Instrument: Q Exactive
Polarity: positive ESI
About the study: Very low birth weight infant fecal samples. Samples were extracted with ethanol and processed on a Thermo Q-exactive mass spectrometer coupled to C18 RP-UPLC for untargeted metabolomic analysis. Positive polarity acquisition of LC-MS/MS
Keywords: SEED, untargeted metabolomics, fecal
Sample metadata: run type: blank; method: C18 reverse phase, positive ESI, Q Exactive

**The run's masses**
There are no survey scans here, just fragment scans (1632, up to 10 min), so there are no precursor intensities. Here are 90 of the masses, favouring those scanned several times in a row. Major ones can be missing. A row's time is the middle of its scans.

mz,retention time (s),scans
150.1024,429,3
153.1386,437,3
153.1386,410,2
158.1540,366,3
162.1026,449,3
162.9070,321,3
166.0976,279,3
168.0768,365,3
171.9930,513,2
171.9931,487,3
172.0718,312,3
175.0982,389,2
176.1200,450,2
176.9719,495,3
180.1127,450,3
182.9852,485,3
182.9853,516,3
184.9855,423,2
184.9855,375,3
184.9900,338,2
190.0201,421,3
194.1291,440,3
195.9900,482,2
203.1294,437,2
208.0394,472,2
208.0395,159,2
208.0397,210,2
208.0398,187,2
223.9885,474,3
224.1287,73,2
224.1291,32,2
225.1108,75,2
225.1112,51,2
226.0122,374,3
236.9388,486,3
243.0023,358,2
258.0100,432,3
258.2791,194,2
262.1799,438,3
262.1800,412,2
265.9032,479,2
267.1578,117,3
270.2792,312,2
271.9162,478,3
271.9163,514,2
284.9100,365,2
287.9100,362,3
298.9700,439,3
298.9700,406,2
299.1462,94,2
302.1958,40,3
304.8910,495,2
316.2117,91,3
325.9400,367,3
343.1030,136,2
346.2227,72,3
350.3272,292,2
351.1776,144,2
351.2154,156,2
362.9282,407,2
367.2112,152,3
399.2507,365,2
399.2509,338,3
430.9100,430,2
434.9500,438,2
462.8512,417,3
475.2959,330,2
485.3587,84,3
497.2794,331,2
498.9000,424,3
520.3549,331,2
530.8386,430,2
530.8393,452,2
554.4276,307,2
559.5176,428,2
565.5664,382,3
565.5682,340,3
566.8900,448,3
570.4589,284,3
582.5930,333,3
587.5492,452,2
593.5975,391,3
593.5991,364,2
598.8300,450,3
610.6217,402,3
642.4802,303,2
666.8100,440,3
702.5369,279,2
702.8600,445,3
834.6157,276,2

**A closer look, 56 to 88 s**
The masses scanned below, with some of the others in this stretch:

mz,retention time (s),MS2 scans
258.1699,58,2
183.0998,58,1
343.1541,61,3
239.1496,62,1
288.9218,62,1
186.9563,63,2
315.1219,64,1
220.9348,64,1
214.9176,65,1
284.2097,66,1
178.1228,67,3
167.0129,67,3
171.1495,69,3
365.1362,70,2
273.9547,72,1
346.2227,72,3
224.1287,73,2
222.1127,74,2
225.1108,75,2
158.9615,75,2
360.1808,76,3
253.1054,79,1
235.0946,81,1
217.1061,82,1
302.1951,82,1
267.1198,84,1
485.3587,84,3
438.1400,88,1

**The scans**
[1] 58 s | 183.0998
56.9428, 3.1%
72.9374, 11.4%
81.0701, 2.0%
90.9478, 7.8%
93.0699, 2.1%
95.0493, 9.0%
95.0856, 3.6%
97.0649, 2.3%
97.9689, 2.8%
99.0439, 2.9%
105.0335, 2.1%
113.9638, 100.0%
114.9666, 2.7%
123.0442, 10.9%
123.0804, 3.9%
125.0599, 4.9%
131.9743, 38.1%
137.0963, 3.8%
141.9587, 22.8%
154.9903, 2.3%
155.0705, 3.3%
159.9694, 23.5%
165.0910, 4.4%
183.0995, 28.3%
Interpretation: Ion formula probably C6H11N6O+. A better scan would help confirm this. Much of the strong signal is not assigned to this ion.

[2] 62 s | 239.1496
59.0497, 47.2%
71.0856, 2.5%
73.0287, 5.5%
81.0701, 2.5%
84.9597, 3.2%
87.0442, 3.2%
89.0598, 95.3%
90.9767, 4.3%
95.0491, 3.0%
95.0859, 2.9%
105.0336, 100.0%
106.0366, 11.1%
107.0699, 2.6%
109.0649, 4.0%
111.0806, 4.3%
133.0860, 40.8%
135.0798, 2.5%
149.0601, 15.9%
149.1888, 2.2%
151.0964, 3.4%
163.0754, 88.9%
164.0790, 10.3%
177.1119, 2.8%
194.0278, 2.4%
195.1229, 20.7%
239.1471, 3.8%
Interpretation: Tentatively pentaethylene glycol, OCCOCCOCCOCCOCCO or a related isomer (C10H22O6, [M+H]+). Likely class: Organooxygen compounds.
Ranked candidates for C10H22O6 [M+H]+:
pentaethylene glycol, OCCOCCOCCOCCOCCO 0.27
other 0.73

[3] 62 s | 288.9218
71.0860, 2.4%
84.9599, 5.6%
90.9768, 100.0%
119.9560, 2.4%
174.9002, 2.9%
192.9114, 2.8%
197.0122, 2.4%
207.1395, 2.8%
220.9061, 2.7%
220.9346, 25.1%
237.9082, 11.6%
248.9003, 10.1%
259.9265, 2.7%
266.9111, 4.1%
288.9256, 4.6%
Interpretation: Likely inorganic or metal-containing ion.

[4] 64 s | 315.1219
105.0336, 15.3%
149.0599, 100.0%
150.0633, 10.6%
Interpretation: Assigned ions: 149.0599 C9H9O2+, 105.0336 C7H5O+. Likely Diethylene glycol dibenzoate, O=C(OCCOCCOC(=O)c1ccccc1)c1ccccc1 (C18H18O5, [M+H]+).
Ranked candidates for C18H18O5 [M+H]+:
Diethylene glycol dibenzoate, O=C(OCCOCCOC(=O)c1ccccc1)c1ccccc1 0.84
other 0.16

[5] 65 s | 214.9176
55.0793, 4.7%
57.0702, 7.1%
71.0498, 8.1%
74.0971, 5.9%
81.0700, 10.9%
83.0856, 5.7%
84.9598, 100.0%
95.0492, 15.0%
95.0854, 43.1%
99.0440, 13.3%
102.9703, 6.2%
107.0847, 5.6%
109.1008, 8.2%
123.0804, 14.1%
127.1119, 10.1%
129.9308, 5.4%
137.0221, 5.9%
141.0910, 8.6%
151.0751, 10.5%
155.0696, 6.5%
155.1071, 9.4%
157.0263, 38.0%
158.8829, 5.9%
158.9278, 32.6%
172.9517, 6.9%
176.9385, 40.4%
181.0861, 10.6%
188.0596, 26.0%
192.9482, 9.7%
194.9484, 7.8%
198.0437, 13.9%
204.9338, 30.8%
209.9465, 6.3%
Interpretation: Likely inorganic or metal-containing ion. A better scan would help confirm this.

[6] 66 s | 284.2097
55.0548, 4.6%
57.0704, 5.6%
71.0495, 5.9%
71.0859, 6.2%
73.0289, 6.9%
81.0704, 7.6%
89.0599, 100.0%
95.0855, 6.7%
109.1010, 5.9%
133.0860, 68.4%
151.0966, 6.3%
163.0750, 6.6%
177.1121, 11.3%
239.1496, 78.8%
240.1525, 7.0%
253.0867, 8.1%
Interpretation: Small ions: 109.1010 C8H13+, 95.0855 C7H11+, 81.0704 C6H9+, 73.0289 C3H5O2+, 71.0859 C5H11+.

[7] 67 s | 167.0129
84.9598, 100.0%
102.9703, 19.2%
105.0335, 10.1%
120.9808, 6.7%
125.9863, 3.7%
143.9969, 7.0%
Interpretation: Likely inorganic or metal-containing ion.

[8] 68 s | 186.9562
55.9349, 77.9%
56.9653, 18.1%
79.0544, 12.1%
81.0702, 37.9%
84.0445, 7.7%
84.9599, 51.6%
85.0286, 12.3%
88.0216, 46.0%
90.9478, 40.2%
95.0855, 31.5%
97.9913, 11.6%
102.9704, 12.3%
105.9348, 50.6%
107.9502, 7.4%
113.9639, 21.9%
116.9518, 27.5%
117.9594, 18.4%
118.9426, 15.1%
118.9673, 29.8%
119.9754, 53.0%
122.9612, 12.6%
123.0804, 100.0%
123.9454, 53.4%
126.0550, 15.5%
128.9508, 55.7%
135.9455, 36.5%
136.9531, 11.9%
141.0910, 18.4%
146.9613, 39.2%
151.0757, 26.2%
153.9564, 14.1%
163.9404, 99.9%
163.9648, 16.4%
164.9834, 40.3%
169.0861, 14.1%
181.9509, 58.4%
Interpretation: Likely inorganic or metal-containing ion.

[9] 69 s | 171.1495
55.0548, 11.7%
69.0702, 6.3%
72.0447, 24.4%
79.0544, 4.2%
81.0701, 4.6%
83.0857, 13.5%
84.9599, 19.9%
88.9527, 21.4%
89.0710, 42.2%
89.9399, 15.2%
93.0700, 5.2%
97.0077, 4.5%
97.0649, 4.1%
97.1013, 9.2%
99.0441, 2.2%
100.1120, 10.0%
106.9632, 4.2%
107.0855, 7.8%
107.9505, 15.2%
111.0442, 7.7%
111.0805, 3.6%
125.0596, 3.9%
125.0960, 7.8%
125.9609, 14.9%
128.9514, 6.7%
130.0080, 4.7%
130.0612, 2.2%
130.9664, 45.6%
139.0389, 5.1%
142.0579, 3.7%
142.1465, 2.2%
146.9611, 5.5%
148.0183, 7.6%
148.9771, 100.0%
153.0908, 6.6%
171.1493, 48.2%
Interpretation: Fragments: 89.0710 C3H9N2O+, 83.0857 C6H11+, 72.0447 C3H6NO+. Ion formula probably C9H19N2O+. Much of the strong signal is not assigned to this ion.

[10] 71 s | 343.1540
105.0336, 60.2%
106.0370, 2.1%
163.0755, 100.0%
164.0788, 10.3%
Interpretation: Peaks explained: 163.0755 C10H11O2+, 105.0336 C7H5O+. [M+H]+ of C20H22O5; best candidate, uncertain: Di(propylene glycol) dibenzoate, CC(COCC(C)OC(=O)c1ccccc1)OC(=O)c1ccccc1. Likely class: Benzene and substituted derivatives.
Ranked candidates for C20H22O5 [M+H]+:
Di(propylene glycol) dibenzoate, CC(COCC(C)OC(=O)c1ccccc1)OC(=O)c1ccccc1 0.61
2-(2-benzoyloxypropoxy)propyl benzoate, CC(COC(=O)c1ccccc1)OCC(C)OC(=O)c1ccccc1 0.11
3-(3-benzoyloxypropoxy)propyl benzoate, O=C(OCCCOCCCOC(=O)c1ccccc1)c1ccccc1 0.10
2-(1-benzoyloxypropan-2-yloxy)propyl benzoate, CC(COC(=O)c1ccccc1)OC(C)COC(=O)c1ccccc1 0.09
other 0.09

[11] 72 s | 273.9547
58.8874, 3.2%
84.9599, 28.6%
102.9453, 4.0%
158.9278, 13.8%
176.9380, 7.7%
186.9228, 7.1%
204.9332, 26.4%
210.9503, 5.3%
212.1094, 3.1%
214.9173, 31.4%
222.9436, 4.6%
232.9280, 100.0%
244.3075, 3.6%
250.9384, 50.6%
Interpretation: Likely inorganic or metal-containing ion.

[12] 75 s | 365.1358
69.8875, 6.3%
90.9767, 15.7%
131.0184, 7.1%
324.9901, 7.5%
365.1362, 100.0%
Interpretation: Ion formula probably C20H22NaO5+. A better scan would help confirm this.

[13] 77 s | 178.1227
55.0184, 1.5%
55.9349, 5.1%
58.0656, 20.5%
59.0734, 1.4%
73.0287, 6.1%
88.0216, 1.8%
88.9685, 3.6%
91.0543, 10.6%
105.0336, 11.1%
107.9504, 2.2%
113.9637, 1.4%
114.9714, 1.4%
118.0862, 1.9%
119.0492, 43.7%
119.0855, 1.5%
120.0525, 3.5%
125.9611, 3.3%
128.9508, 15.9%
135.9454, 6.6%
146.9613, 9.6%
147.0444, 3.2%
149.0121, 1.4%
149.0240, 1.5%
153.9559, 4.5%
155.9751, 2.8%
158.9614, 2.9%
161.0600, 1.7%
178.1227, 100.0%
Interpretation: Losses from the precursor: C3H9N to 119.0492. Fragments: 119.0492 C8H7O+, 105.0336 C7H5O+, 58.0656 C3H8N+. Likely formula C11H16NO ([M]+, ion C11H16NO+).
Ranked candidates for C11H16NO [M]+:
trimethyl(phenacyl)azanium, C[N+](C)(C)CC(=O)c1ccccc1 0.52
other 0.48

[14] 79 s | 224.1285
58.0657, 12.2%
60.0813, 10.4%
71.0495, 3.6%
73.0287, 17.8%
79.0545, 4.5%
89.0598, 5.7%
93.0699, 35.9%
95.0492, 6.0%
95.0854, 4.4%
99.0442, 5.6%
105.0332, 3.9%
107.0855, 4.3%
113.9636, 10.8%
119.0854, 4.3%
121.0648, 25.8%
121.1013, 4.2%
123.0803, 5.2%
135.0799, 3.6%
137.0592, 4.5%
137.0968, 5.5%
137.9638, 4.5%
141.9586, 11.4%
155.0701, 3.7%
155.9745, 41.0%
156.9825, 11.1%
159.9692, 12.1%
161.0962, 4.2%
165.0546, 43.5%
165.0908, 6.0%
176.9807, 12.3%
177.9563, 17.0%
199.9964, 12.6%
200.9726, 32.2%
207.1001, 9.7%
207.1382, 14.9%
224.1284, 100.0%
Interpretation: Losses from the precursor: C3H9N to 165.0546, C5H7NO3 to 95.0854. Ion formula C12H18NO3+; adduct and structure open. A better scan would help confirm this.

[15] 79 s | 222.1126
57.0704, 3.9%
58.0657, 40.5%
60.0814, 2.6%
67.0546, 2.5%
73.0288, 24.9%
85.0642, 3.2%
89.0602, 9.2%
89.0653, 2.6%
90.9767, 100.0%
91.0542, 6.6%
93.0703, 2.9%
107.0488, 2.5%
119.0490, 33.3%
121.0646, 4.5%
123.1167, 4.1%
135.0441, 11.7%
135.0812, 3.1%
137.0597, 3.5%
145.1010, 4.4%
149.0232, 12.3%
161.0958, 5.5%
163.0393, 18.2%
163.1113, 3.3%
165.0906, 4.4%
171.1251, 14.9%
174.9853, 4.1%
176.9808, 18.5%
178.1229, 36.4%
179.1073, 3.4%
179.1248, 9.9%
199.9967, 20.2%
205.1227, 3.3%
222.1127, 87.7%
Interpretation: Losses from the precursor: CO2 to 178.1229, C3H9N to 163.0393. Fragment formulas: 178.1229 C11H16NO+, 119.0490 C8H7O+, 58.0657 C3H8N+. Ion formula probably C12H16NO3+.

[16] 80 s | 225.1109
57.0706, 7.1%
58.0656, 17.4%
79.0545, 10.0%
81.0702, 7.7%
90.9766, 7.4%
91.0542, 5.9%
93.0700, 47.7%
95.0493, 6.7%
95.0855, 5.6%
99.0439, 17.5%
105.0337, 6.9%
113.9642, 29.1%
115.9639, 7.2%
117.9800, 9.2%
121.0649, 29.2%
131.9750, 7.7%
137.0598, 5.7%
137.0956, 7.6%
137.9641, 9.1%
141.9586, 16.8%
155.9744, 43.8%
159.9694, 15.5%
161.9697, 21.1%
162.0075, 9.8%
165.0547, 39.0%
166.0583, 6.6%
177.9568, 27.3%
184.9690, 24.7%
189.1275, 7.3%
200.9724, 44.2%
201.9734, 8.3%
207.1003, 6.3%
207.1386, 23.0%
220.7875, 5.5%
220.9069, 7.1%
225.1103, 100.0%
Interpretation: Losses from the precursor: H2O to 207.1003. Ion formula probably C10H18NaO4+. A better scan would help confirm this.

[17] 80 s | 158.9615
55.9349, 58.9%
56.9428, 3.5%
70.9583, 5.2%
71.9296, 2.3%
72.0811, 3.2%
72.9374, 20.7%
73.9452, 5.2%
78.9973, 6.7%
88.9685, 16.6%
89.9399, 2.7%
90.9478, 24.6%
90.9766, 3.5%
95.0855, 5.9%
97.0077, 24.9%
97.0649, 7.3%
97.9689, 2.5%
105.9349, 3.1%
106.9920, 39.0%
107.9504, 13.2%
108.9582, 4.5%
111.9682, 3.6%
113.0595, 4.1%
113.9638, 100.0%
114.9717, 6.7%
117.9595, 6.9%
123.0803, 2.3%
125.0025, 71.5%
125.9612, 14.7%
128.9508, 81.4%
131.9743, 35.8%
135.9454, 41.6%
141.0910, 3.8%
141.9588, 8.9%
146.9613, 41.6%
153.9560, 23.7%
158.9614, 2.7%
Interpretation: Likely salt cluster ion.

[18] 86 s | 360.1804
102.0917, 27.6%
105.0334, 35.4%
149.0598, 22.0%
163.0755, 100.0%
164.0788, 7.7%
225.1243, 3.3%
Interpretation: Ion formula C20H26NO5+; adduct and structure open. Likely class: Benzene and substituted derivatives.

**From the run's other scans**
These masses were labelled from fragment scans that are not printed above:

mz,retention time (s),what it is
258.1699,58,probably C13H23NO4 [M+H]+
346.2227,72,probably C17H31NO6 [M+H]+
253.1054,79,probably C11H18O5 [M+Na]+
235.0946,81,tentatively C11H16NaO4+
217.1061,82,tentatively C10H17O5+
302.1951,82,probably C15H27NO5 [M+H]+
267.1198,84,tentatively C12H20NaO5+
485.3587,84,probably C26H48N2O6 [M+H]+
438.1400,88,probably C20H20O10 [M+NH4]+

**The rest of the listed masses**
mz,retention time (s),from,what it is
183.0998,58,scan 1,tentatively C6H11N6O+ (the spectrum may be mixed)
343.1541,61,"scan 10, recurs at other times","tentatively Di(propylene glycol) dibenzoate, C20H22O5 [M+H]+, usually a lab contaminant (perhaps background, or a peak's tail)"
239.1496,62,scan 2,"tentatively pentaethylene glycol or an isomer, C10H22O6 [M+H]+, usually a lab contaminant"
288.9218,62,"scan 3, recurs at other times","probably an inorganic or metal-containing ion (perhaps background, or a peak's tail)"
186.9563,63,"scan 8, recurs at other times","probably an inorganic or metal-containing ion (perhaps background, or a peak's tail)"
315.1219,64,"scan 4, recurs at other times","likely Diethylene glycol dibenzoate, C18H18O5 [M+H]+, usually a lab contaminant (perhaps background, or a peak's tail)"
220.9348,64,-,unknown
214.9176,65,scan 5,probably an inorganic or metal-containing ion
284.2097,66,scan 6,unknown
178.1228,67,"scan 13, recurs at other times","probably C11H16NO [M]+ (perhaps background, or a peak's tail)"
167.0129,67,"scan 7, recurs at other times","probably an inorganic or metal-containing ion (perhaps background, or a peak's tail)"
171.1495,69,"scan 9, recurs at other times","tentatively C9H19N2O+ (the spectrum may be mixed) (perhaps background, or a peak's tail)"
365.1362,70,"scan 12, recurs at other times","tentatively C20H22NaO5+ (perhaps background, or a peak's tail)"
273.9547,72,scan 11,probably an inorganic or metal-containing ion
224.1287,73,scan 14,probably C12H18NO3+
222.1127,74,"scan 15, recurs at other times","tentatively C12H16NO3+ (perhaps background, or a peak's tail)"
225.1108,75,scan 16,tentatively C10H18NaO4+
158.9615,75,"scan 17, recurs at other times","probably a salt cluster ion (perhaps background, or a peak's tail)"
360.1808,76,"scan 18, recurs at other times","C20H26NO5+ (perhaps background, or a peak's tail)"